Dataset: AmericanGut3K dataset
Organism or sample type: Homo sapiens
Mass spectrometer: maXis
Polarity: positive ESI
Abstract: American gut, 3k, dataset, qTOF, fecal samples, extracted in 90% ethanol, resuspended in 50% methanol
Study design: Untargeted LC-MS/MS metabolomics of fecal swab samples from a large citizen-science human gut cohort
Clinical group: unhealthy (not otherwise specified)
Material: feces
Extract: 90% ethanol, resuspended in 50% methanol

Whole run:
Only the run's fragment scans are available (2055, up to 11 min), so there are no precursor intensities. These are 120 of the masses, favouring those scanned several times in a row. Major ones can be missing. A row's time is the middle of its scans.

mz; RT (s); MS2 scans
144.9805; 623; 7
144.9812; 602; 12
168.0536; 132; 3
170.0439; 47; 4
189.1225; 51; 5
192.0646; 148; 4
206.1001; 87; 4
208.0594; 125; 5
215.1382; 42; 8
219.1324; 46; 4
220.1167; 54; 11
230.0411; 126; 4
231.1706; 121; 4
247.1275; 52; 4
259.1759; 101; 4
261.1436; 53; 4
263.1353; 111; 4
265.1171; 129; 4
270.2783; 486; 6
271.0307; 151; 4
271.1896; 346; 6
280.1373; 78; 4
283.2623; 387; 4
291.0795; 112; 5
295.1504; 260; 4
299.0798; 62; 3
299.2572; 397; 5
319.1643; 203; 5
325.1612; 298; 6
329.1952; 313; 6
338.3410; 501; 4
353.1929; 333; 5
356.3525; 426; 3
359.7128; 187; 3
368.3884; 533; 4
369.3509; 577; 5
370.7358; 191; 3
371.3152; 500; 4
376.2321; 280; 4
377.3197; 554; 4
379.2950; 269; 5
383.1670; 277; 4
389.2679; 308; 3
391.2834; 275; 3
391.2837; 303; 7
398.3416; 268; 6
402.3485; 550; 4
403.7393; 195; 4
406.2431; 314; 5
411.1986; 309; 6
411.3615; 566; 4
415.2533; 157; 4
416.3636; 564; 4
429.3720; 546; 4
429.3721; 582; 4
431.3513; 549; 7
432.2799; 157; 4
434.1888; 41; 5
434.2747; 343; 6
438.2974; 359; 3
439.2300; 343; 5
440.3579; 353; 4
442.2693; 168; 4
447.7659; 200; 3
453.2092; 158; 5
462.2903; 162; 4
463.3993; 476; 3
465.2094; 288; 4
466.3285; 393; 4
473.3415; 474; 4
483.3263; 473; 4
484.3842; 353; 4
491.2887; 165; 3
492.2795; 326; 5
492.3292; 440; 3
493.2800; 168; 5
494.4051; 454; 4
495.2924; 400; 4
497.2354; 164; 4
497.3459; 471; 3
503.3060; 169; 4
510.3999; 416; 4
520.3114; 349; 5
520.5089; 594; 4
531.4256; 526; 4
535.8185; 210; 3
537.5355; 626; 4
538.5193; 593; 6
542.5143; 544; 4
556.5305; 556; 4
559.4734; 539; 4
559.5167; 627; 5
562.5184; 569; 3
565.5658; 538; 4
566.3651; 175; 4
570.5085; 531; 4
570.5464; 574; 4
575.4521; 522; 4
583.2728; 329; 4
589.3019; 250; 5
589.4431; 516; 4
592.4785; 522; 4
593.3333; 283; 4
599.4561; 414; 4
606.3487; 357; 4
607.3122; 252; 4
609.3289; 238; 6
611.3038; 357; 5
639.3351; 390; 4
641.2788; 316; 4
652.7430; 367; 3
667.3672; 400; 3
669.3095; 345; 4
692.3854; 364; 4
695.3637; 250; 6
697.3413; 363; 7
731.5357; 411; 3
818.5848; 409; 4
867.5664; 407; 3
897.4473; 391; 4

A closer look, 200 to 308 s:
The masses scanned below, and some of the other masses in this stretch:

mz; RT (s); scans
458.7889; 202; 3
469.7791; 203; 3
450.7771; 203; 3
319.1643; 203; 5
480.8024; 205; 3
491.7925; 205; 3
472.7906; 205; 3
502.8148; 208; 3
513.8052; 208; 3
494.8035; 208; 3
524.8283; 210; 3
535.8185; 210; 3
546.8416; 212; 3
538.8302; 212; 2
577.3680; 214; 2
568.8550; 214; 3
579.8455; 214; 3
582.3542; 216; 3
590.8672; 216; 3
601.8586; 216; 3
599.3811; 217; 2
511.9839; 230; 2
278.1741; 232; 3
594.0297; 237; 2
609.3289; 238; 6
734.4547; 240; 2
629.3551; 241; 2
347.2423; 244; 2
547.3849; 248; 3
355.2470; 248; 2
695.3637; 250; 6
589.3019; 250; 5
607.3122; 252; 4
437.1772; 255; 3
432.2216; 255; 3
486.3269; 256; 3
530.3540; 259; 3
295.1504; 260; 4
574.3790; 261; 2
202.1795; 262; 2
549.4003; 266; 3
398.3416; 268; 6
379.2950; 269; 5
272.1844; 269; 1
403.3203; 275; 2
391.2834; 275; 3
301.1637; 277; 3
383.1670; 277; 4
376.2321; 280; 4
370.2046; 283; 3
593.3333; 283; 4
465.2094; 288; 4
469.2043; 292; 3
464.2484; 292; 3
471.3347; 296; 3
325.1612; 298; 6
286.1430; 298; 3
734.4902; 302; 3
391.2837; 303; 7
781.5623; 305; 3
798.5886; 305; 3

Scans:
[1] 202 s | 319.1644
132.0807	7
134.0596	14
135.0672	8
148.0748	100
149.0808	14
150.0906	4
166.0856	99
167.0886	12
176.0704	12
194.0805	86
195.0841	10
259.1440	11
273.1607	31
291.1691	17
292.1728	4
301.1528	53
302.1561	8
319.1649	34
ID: The ion is C17H23N2O4+.
Peaks: 319.1649: C17H23N2O4+ (precursor) | 301.1528: C17H21N2O3+ loss of H2O | 291.1691: C16H23N2O3+ loss of CO | 259.1440: C15H19N2O2+ loss of C2H4O2 | 194.0805: C10H12NO3+ | 176.0704: C10H10NO2+ | 166.0856: C9H12NO2+ | 150.0906: C9H12NO+ | 148.0748: C9H10NO+ | 134.0596: C8H8NO+ | 132.0807: C9H10N+

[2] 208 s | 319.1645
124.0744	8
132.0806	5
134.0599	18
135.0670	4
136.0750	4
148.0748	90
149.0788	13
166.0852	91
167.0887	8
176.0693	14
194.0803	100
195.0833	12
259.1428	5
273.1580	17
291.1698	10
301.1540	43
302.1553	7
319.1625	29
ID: Likely formula C17H22N2O4 ([M+H]+, ion C17H23N2O4+).
Peaks: 319.1625: C17H23N2O4+ (precursor) | 301.1540: C17H21N2O3+ loss of H2O | 291.1698: C16H23N2O3+ loss of CO | 273.1580: C16H21N2O2+ loss of CH2O2 | 259.1428: C15H19N2O2+ loss of C2H4O2 | 194.0803: C10H12NO3+ | 176.0693: C10H10NO2+ | 166.0852: C9H12NO2+ | 148.0748: C9H10NO+ | 136.0750: C8H10NO+ | 134.0599: C8H8NO+ | 132.0806: C9H10N+ | 124.0744: C7H10NO+

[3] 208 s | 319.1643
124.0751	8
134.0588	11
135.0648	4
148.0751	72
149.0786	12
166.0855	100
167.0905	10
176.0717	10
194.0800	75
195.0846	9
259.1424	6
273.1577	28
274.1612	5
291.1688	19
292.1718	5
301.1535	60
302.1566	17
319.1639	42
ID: Likely formula C17H22N2O4 ([M+H]+, ion C17H23N2O4+).
Peaks: 319.1639: C17H23N2O4+ (precursor) | 301.1535: C17H21N2O3+ loss of H2O | 291.1688: C16H23N2O3+ loss of CO | 273.1577: C16H21N2O2+ loss of CH2O2 | 259.1424: C15H19N2O2+ loss of C2H4O2 | 194.0800: C10H12NO3+ | 166.0855: C9H12NO2+ | 148.0751: C9H10NO+ | 134.0588: C8H8NO+ | 124.0751: C7H10NO+

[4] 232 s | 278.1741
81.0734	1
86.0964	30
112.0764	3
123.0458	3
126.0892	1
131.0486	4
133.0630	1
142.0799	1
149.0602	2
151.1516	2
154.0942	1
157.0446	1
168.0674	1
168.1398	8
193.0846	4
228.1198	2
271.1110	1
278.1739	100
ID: Likely formula C16H23NO3 ([M+H]+, ion C16H24NO3+).
Ranked candidates for C16H23NO3 [M+H]+: O=C(CCCCc1ccc(O)c(O)c1)N1CCCCC1 0.19 | something else 0.81
Peaks: 278.1739: C16H24NO3+ (precursor) | 193.0846: C11H13O3+ loss of C5H11N | 133.0630: C9H9O+ | 131.0486: C9H7O+ | 112.0764: C6H10NO+ | 86.0964: C5H12N+

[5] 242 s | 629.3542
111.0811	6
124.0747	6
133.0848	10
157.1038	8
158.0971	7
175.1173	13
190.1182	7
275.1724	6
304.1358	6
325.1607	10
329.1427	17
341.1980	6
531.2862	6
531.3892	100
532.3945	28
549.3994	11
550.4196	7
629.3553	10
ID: Precursor loses SO3 to 549.3994. Low-mass fragments fit 111.0811 C7H11O+.

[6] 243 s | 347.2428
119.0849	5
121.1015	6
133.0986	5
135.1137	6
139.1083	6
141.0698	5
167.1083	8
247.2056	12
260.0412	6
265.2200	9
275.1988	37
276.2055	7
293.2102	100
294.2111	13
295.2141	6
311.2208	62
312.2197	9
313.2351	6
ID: Likely formula C18H34O6 ([M+H]+, ion C18H35O6+). Likely class: Fatty Acyls.
Ranked candidates for C18H34O6 [M+H]+: Phloionic acid, O=C(O)CCCCCCCC(O)C(O)CCCCCCCC(=O)O 0.46 | 13-(2,3-dihydroxycyclopentyl)-6,7-dihydroxytridecanoic acid, O=C(O)CCCCC(O)C(O)CCCCCCC1CCC(O)C1O 0.03 | something else 0.51
Peaks: 311.2208: C18H31O4+ loss of 2 H2O | 293.2102: C18H29O3+ loss of 3 H2O | 275.1988: C18H27O2+ | 247.2056: C17H27O+ | 141.0698: C11H9+ | 121.1015: C9H13+ | 119.0849: C9H11+

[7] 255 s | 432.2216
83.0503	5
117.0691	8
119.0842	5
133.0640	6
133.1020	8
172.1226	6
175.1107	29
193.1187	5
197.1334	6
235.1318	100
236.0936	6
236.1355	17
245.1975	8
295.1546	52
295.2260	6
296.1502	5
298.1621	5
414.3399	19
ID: The ion is C20H34NO9+. Likely class: Carboxylic acids and derivatives.
Peaks: 298.1621: C15H24NO5+ | 295.2260: C18H31O3+ | 235.1318: C14H19O3+ | 175.1107: C12H15O+ | 133.0640: C9H9O+ | 119.0842: C9H11+ | 117.0691: C9H9+

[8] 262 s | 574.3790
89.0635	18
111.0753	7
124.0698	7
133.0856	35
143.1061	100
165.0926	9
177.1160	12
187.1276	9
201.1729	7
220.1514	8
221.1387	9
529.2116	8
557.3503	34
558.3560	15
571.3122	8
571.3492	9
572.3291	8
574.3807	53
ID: The ion is C26H56NO12+.
Peaks: 574.3807: C26H56NO12+ (precursor) | 557.3503: C26H53O12+ loss of NH3 | 221.1387: C10H21O5+ | 143.1061: C8H15O2+ | 133.0856: C6H13O3+

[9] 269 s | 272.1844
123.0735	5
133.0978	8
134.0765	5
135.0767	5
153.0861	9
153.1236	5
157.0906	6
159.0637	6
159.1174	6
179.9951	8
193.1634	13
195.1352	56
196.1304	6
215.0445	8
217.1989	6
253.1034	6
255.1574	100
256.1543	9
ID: Best ion formula, uncertain: C14H26NO4+. Another ion of the same compound would help confirm this.
Peaks: 256.1543: C13H22NO4+ loss of CH4 | 255.1574: C14H23O4+ loss of NH3 | 159.0637: C7H11O4+

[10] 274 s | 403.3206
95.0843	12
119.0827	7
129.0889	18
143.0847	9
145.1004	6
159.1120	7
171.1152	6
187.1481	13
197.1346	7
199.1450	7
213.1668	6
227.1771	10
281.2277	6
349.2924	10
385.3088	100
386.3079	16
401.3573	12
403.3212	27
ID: The ion is C26H43O3+. Likely class: Steroids and steroid derivatives.
Peaks: 403.3212: C26H43O3+ (precursor) | 385.3088: C26H41O2+ loss of H2O | 227.1771: C17H23+ | 187.1481: C14H19+ | 171.1152: C13H15+ | 145.1004: C11H13+ | 143.0847: C11H11+ | 95.0843: C7H11+

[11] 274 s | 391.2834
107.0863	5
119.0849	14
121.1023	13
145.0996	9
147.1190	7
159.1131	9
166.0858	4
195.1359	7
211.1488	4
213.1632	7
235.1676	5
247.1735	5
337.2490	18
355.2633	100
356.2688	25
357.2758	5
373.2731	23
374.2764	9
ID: The ion is C24H39O4+. Likely class: Steroids and steroid derivatives.
Peaks: 373.2731: C24H37O3+ loss of H2O | 355.2633: C24H35O2+ loss of 2 H2O | 337.2490: C24H33O+ loss of 3 H2O | 235.1676: C15H23O2+ | 213.1632: C16H21+ | 195.1359: C12H19O2+ | 145.0996: C11H13+ | 119.0849: C9H11+

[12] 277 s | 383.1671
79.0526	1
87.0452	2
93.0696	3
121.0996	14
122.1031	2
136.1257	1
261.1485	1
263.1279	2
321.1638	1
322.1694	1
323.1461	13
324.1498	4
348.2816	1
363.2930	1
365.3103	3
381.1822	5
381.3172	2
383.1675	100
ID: Likely formula C17H28O8 ([M+Na]+, ion C17H28NaO8+). Likely class: Carboxylic acids and derivatives.
Peaks: 383.1675: C17H28NaO8+ (precursor) | 323.1461: C15H24NaO6+ loss of C2H4O2 | 321.1638: C16H26NaO5+ loss of CH2O3 | 263.1279: C15H19O4+ | 261.1485: C16H21O3+ | 121.0996: C9H13+ | 93.0696: C7H9+

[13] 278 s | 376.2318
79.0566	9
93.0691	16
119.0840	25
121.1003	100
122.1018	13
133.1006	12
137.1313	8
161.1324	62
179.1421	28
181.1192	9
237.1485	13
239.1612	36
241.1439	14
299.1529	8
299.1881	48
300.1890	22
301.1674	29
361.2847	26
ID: Likely formula C18H30O7 ([M+NH4]+, ion C18H34NO7+).
Peaks: 241.1439: C13H21O4+ | 239.1612: C14H23O3+ | 179.1421: C12H19O+ | 161.1324: C12H17+ | 137.1313: C10H17+ | 133.1006: C10H13+ | 121.1003: C9H13+ | 119.0840: C9H11+ | 93.0691: C7H9+

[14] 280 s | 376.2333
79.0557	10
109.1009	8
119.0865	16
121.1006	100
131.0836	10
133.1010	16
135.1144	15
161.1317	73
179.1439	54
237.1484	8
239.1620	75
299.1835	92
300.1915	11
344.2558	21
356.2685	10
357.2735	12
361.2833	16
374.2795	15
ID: Likely formula C18H30O7 ([M+NH4]+, ion C18H34NO7+).
Peaks: 299.1835: C16H27O5+ loss of C2H7NO2 | 239.1620: C14H23O3+ | 161.1317: C12H17+ | 133.1010: C10H13+ | 121.1006: C9H13+ | 109.1009: C8H13+

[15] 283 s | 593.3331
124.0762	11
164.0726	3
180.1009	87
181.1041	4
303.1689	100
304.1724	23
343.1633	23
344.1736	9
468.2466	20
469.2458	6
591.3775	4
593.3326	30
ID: Likely formula C33H44N4O6 ([M+H]+, ion C33H45N4O6+). Likely class: Tetrapyrroles and derivatives.
Ranked candidates for C33H44N4O6 [M+H]+: Urobilinogen, CCC1=C(C)C(Cc2[nH]c(Cc3[nH]c(CC4NC(=O)C(C)=C4CC)c(C)c3CCC(=O)O)c(CCC(=O)O)c2C)NC1=O 0.47 | CCC1=C(C)C(Cc2[nH]c(Cc3[nH]c(CC4NC(=O)C(CC)=C4C)c(C)c3CCC(=O)O)c(CCC(=O)O)c2C)NC1=O 0.14 | something else 0.39
Peaks: 593.3326: C33H45N4O6+ (precursor) | 468.2466: C26H34N3O5+ | 344.1736: C22H22N3O+ | 343.1633: C19H23N2O4+ | 303.1689: C17H23N2O3+ | 180.1009: C10H14NO2+ | 124.0762: C7H10NO+

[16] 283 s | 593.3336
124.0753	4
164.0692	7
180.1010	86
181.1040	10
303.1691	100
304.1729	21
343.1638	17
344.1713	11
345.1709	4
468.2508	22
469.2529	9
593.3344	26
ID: Likely formula C33H44N4O6 ([M+H]+, ion C33H45N4O6+). Likely class: Tetrapyrroles and derivatives.
Ranked candidates for C33H44N4O6 [M+H]+: Urobilinogen, CCC1=C(C)C(Cc2[nH]c(Cc3[nH]c(CC4NC(=O)C(C)=C4CC)c(C)c3CCC(=O)O)c(CCC(=O)O)c2C)NC1=O 0.47 | CCC1=C(C)C(Cc2[nH]c(Cc3[nH]c(CC4NC(=O)C(CC)=C4C)c(C)c3CCC(=O)O)c(CCC(=O)O)c2C)NC1=O 0.14 | something else 0.39
Peaks: 593.3344: C33H45N4O6+ (precursor) | 468.2508: C31H34NO3+ | 344.1713: C19H24N2O4+• | 343.1638: C19H23N2O4+ | 303.1691: C17H23N2O3+ | 180.1010: C10H14NO2+ | 164.0692: C9H10NO2+

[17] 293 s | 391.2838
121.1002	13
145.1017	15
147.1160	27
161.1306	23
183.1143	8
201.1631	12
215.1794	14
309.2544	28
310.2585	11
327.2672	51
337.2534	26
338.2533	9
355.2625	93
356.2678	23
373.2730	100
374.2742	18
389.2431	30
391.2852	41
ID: Level 3: C24H38O4 | [M+H]+ | 12-Ketolithocholic acid or isomer | CC(CCC(=O)O)C1CCC2C3CCC4CC(O)CCC4(C)C3CC(=O)C12C. Class: Lipids and lipid-like molecules / Steroids and steroid derivatives.
Peaks: 391.2852: C24H39O4+ (precursor) | 373.2730: C24H37O3+ loss of H2O | 355.2625: C24H35O2+ loss of 2 H2O | 337.2534: C24H33O+ loss of 3 H2O | 327.2672: C23H35O+ loss of CH2O2 + H2O | 309.2544: C23H33+ | 215.1794: C16H23+ | 201.1631: C15H21+ | 161.1306: C12H17+ | 147.1160: C11H15+ | 121.1002: C9H13+

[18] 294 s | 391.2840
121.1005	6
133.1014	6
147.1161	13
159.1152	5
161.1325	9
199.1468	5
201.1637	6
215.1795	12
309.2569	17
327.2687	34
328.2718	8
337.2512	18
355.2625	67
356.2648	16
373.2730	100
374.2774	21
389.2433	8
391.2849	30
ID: Level 3: C24H38O4 | [M+H]+ | 12-Ketolithocholic acid or isomer | C1CC2CC(O)CCC2(C)C2CC(=O)C3(C)C(C(C)CCC(=O)O)CCC3C12. (Steroids and steroid derivatives).
Peaks: 391.2849: C24H39O4+ (precursor) | 373.2730: C24H37O3+ loss of H2O | 355.2625: C24H35O2+ loss of 2 H2O | 337.2512: C24H33O+ loss of 3 H2O | 327.2687: C23H35O+ loss of CH2O2 + H2O | 309.2569: C23H33+ | 215.1795: C16H23+ | 201.1637: C15H21+ | 199.1468: C15H19+ | 161.1325: C12H17+ | 159.1152: C12H15+ | 147.1161: C11H15+ | 133.1014: C10H13+ | 121.1005: C9H13+

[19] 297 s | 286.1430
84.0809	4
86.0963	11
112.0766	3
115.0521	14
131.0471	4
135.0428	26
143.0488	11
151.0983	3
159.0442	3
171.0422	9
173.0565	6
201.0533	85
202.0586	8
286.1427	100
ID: Putatively Piperine (C17H19NO3, [M+H]+): O=C(C=CC=Cc1ccc2c(c1)OCO2)N1CCCCC1. (Alkaloids and derivatives).
Peaks: 286.1427: C17H20NO3+ (precursor) | 201.0533: C12H9O3+ (piece *C(=O)C=CC=Cc1ccc2c(c1)OCO2) | 171.0422: C11H7O2+ | 159.0442: C10H7O2+ | 143.0488: C10H7O+ | 135.0428: C8H7O2+ | 86.0963: C5H12N+ (piece *N1CCCCC1) | 84.0809: C5H10N+ tetrahydropyridinium (piperidine type)

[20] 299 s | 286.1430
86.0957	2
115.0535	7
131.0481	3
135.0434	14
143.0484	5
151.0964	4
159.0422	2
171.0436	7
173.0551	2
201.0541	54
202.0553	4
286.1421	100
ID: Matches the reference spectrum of Piperine. Formula C17H19NO3, ion [M+H]+, structure O=C(C=CC=Cc1ccc2c(c1)OCO2)N1CCCCC1. Compound class: Alkaloids and derivatives.
Peaks: 286.1421: C17H20NO3+ (precursor) | 201.0541: C12H9O3+ (piece *C(=O)C=CC=Cc1ccc2c(c1)OCO2) | 171.0436: C11H7O2+ | 159.0422: C10H7O2+ | 143.0484: C10H7O+ | 135.0434: C8H7O2+ | 115.0535: C9H7+ | 86.0957: C5H12N+ (piece *N1CCCCC1)

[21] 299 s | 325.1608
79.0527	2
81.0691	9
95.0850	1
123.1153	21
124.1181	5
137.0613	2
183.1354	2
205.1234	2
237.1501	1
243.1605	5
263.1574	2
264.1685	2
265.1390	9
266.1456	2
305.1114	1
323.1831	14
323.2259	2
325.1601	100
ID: Likely formula C15H26O6 ([M+Na]+, ion C15H26NaO6+).
Ranked candidates for C15H26O6 [M+Na]+: 2,2-bis(acetyloxymethyl)heptyl acetate, CCCCCC(COC(C)=O)(COC(C)=O)COC(C)=O 0.08 | (3,6-diacetyloxy-2,4-dimethylheptyl) acetate, CC(=O)OCC(C)C(OC(C)=O)C(C)CC(C)OC(C)=O 0.08 | something else 0.84
Peaks: 325.1601: C15H26NaO6+ (precursor) | 265.1390: C13H22NaO4+ loss of C2H4O2 | 183.1354: C9H20NaO2+ | 123.1153: C9H15+ | 95.0850: C7H11+ | 81.0691: C6H9+ | 79.0527: C6H7+

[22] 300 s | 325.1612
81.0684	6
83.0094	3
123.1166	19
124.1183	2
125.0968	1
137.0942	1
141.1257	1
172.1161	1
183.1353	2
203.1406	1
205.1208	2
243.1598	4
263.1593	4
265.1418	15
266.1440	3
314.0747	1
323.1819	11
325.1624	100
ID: Likely formula C15H26O6 ([M+Na]+, ion C15H26NaO6+).
Ranked candidates for C15H26O6 [M+Na]+: 2,2-bis(acetyloxymethyl)heptyl acetate, CCCCCC(COC(C)=O)(COC(C)=O)COC(C)=O 0.08 | (3,6-diacetyloxy-2,4-dimethylheptyl) acetate, CC(=O)OCC(C)C(OC(C)=O)C(C)CC(C)OC(C)=O 0.08 | something else 0.84
Peaks: 325.1624: C15H26NaO6+ (precursor) | 265.1418: C15H21O4+ | 263.1593: C14H24NaO3+ loss of CH2O3 | 243.1598: C13H23O4+ loss of C2H3NaO2 | 205.1208: C13H17O2+ | 183.1353: C9H20NaO2+ | 141.1257: C9H17O+ | 123.1166: C9H15+ | 83.0094: C2H4NaO2+ | 81.0684: C6H9+

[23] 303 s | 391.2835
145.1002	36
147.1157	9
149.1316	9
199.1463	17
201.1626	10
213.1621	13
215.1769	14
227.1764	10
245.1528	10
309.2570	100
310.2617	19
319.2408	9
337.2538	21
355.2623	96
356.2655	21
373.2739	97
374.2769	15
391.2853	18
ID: Level 2: 12-Ketolithocholic acid | C24H38O4 | [M+H]+ | CC(CCC(=O)O)C1CCC2C3CCC4CC(O)CCC4(C)C3CC(=O)C12C. Class: Steroids and steroid derivatives.
Peaks: 391.2853: C24H39O4+ (precursor) | 373.2739: C24H37O3+ loss of H2O | 355.2623: C24H35O2+ loss of 2 H2O | 319.2408: C24H31+ | 309.2570: C23H33+ | 245.1528: C16H21O2+ | 215.1769: C16H23+ | 213.1621: C16H21+ | 201.1626: C15H21+ | 199.1463: C15H19+ | 149.1316: C11H17+ | 147.1157: C11H15+ | 145.1002: C11H13+

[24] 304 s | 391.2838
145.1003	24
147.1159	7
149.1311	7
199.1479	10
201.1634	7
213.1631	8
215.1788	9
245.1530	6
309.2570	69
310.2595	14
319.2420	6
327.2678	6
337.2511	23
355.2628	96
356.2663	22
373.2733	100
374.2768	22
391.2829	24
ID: [M+H]+ of 12-Ketolithocholic acid (C24H38O4); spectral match. CC(CCC(=O)O)C1CCC2C3CCC4CC(O)CCC4(C)C3CC(=O)C12C. Belongs to Lipids and lipid-like molecules > Steroids and steroid derivatives.
Peaks: 391.2829: C24H39O4+ (precursor) | 373.2733: C24H37O3+ loss of H2O | 355.2628: C24H35O2+ loss of 2 H2O | 337.2511: C24H33O+ loss of 3 H2O | 327.2678: C23H35O+ loss of CH2O2 + H2O | 319.2420: C24H31+ | 309.2570: C23H33+ | 245.1530: C16H21O2+ | 215.1788: C16H23+ | 213.1631: C16H21+ | 201.1634: C15H21+ | 199.1479: C15H19+ | 149.1311: C11H17+ | 145.1003: C11H13+

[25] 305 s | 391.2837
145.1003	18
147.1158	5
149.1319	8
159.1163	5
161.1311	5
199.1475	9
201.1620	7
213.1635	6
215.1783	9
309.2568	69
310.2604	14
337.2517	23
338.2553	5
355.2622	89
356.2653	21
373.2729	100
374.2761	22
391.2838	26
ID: [M+H]+ of 12-Ketolithocholic acid (C24H38O4); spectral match. CC(CCC(=O)O)C1CCC2C3CCC4CC(O)CCC4(C)C3CC(=O)C12C. (Lipids and lipid-like molecules / Steroids and steroid derivatives).
Peaks: 391.2838: C24H39O4+ (precursor) | 373.2729: C24H37O3+ loss of H2O | 355.2622: C24H35O2+ loss of 2 H2O | 337.2517: C24H33O+ loss of 3 H2O | 309.2568: C23H33+ | 215.1783: C16H23+ | 213.1635: C16H21+ | 201.1620: C15H21+ | 199.1475: C15H19+ | 161.1311: C12H17+ | 149.1319: C11H17+ | 145.1003: C11H13+

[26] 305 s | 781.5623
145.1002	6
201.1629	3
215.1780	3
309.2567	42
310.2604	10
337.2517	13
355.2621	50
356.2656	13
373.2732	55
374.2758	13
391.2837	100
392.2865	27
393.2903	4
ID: Comes out with scan 23, and together they fit one molecule, C24H38O4, as [M+H]+ there and [2M+H]+ here. The ion is then C48H77O8+.
Peaks: 391.2837: C24H39O4+ | 373.2732: C24H37O3+ | 355.2621: C24H35O2+ | 337.2517: C24H33O+ | 309.2567: C23H33+ | 145.1002: C11H13+

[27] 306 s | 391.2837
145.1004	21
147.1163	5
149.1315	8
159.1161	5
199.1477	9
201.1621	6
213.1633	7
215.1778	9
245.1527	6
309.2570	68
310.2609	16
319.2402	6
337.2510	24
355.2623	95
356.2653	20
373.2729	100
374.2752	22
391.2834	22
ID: 12-Ketolithocholic acid, C24H38O4, [M+H]+, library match (level 2). SMILES CC(CCC(=O)O)C1CCC2C3CCC4CC(O)CCC4(C)C3CC(=O)C12C. Compound class: Lipids and lipid-like molecules > Steroids and steroid derivatives.
Peaks: 391.2834: C24H39O4+ (precursor) | 373.2729: C24H37O3+ loss of H2O | 355.2623: C24H35O2+ loss of 2 H2O | 337.2510: C24H33O+ loss of 3 H2O | 319.2402: C24H31+ | 309.2570: C23H33+ | 245.1527: C16H21O2+ | 215.1778: C16H23+ | 213.1633: C16H21+ | 201.1621: C15H21+ | 199.1477: C15H19+ | 149.1315: C11H17+ | 145.1004: C11H13+

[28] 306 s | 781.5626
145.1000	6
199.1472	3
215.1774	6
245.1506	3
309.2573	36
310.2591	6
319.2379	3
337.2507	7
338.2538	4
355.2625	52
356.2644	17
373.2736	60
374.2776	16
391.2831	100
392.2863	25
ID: Elutes with scan 23, and together they fit one molecule, C24H38O4, as [M+H]+ there and [2M+H]+ here. So this ion is probably C48H77O8+.
Peaks: 391.2831: C24H39O4+ | 373.2736: C24H37O3+ | 355.2625: C24H35O2+ | 337.2507: C24H33O+ | 309.2573: C23H33+ | 215.1774: C16H23+ | 145.1000: C11H13+

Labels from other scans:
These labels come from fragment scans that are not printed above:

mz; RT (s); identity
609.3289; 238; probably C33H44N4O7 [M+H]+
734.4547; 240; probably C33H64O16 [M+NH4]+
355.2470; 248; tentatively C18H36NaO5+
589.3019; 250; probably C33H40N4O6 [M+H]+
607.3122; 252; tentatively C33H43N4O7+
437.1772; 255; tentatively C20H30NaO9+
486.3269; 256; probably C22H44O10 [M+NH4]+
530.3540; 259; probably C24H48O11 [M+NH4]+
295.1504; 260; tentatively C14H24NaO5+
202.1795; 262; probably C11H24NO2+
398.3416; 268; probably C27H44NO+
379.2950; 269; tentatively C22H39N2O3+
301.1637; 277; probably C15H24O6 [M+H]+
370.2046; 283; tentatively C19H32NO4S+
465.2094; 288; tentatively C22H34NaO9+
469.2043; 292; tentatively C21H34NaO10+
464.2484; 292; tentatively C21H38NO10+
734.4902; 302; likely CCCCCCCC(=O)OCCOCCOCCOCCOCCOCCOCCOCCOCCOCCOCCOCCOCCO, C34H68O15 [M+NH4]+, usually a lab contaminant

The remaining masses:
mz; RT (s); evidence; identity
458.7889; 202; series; likely a PEG-type polymer or detergent, in a series 44.026 Da apart in neutral mass
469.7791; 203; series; likely a PEG-type polymer or detergent, in a series 44.026 Da apart in neutral mass
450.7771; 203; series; likely a PEG-type polymer or detergent, in a series 44.026 Da apart in neutral mass
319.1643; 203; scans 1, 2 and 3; probably C17H22N2O4 [M+H]+
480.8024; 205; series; likely a PEG-type polymer or detergent, in a series 44.026 Da apart in neutral mass
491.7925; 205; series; likely a PEG-type polymer or detergent, in a series 44.026 Da apart in neutral mass
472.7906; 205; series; likely a PEG-type polymer or detergent, in a series 44.026 Da apart in neutral mass
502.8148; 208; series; likely a PEG-type polymer or detergent, in a series 44.026 Da apart in neutral mass
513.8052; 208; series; likely a PEG-type polymer or detergent, in a series 44.026 Da apart in neutral mass
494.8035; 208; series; likely a PEG-type polymer or detergent, in a series 44.026 Da apart in neutral mass
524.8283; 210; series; likely a PEG-type polymer or detergent, in a series 44.026 Da apart in neutral mass
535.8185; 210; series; likely a PEG-type polymer or detergent, in a series 44.026 Da apart in neutral mass
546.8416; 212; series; likely a PEG-type polymer or detergent, in a series 44.026 Da apart in neutral mass
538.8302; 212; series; likely a PEG-type polymer or detergent, in a series 44.026 Da apart in neutral mass
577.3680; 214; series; likely a PEG-type polymer or detergent, in a series 44.026 Da apart in neutral mass
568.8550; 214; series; likely a PEG-type polymer or detergent, in a series 44.026 Da apart in neutral mass
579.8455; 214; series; likely a PEG-type polymer or detergent, in a series 44.026 Da apart in neutral mass
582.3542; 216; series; likely a PEG-type polymer or detergent, in a series 44.026 Da apart in neutral mass
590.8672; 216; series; likely a PEG-type polymer or detergent, in a series 44.026 Da apart in neutral mass
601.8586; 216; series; likely a PEG-type polymer or detergent, in a series 44.026 Da apart in neutral mass
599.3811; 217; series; likely a PEG-type polymer or detergent, in a series 44.026 Da apart in neutral mass
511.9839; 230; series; likely a PEG-type polymer or detergent, in a series 44.026 Da apart in neutral mass
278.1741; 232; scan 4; probably C16H23NO3 [M+H]+
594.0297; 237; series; likely a PEG-type polymer or detergent, in a series 44.026 Da apart in neutral mass
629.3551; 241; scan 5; unknown
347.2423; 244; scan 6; probably C18H34O6 [M+H]+
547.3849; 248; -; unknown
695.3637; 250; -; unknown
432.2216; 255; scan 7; C20H34NO9+
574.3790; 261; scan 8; C26H56NO12+
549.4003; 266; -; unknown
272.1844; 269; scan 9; tentatively C14H26NO4+
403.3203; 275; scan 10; C26H43O3+
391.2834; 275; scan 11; C24H39O4+
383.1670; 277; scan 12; probably C17H28O8 [M+Na]+
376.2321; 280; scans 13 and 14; probably C18H30O7 [M+NH4]+
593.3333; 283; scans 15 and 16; probably C33H44N4O6 [M+H]+
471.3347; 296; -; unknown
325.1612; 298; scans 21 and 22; probably C15H26O6 [M+Na]+
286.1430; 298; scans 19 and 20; putatively Piperine, C17H19NO3 [M+H]+
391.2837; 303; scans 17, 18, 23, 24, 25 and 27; putatively 12-Ketolithocholic acid, C24H38O4 [M+H]+
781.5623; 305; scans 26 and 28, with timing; probably [2M+H]+ of the molecule that gives 391.2837 (putatively 12-Ketolithocholic acid)
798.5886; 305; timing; probably [2M+NH4]+ of the molecule that gives 391.2837 (putatively 12-Ketolithocholic acid)

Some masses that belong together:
- At 303 s, 3 masses probably come from one molecule, putatively 12-Ketolithocholic acid (C24H38O4): 391.2837 [M+H]+, 781.5623 [2M+H]+ and 798.5886 [2M+NH4]+.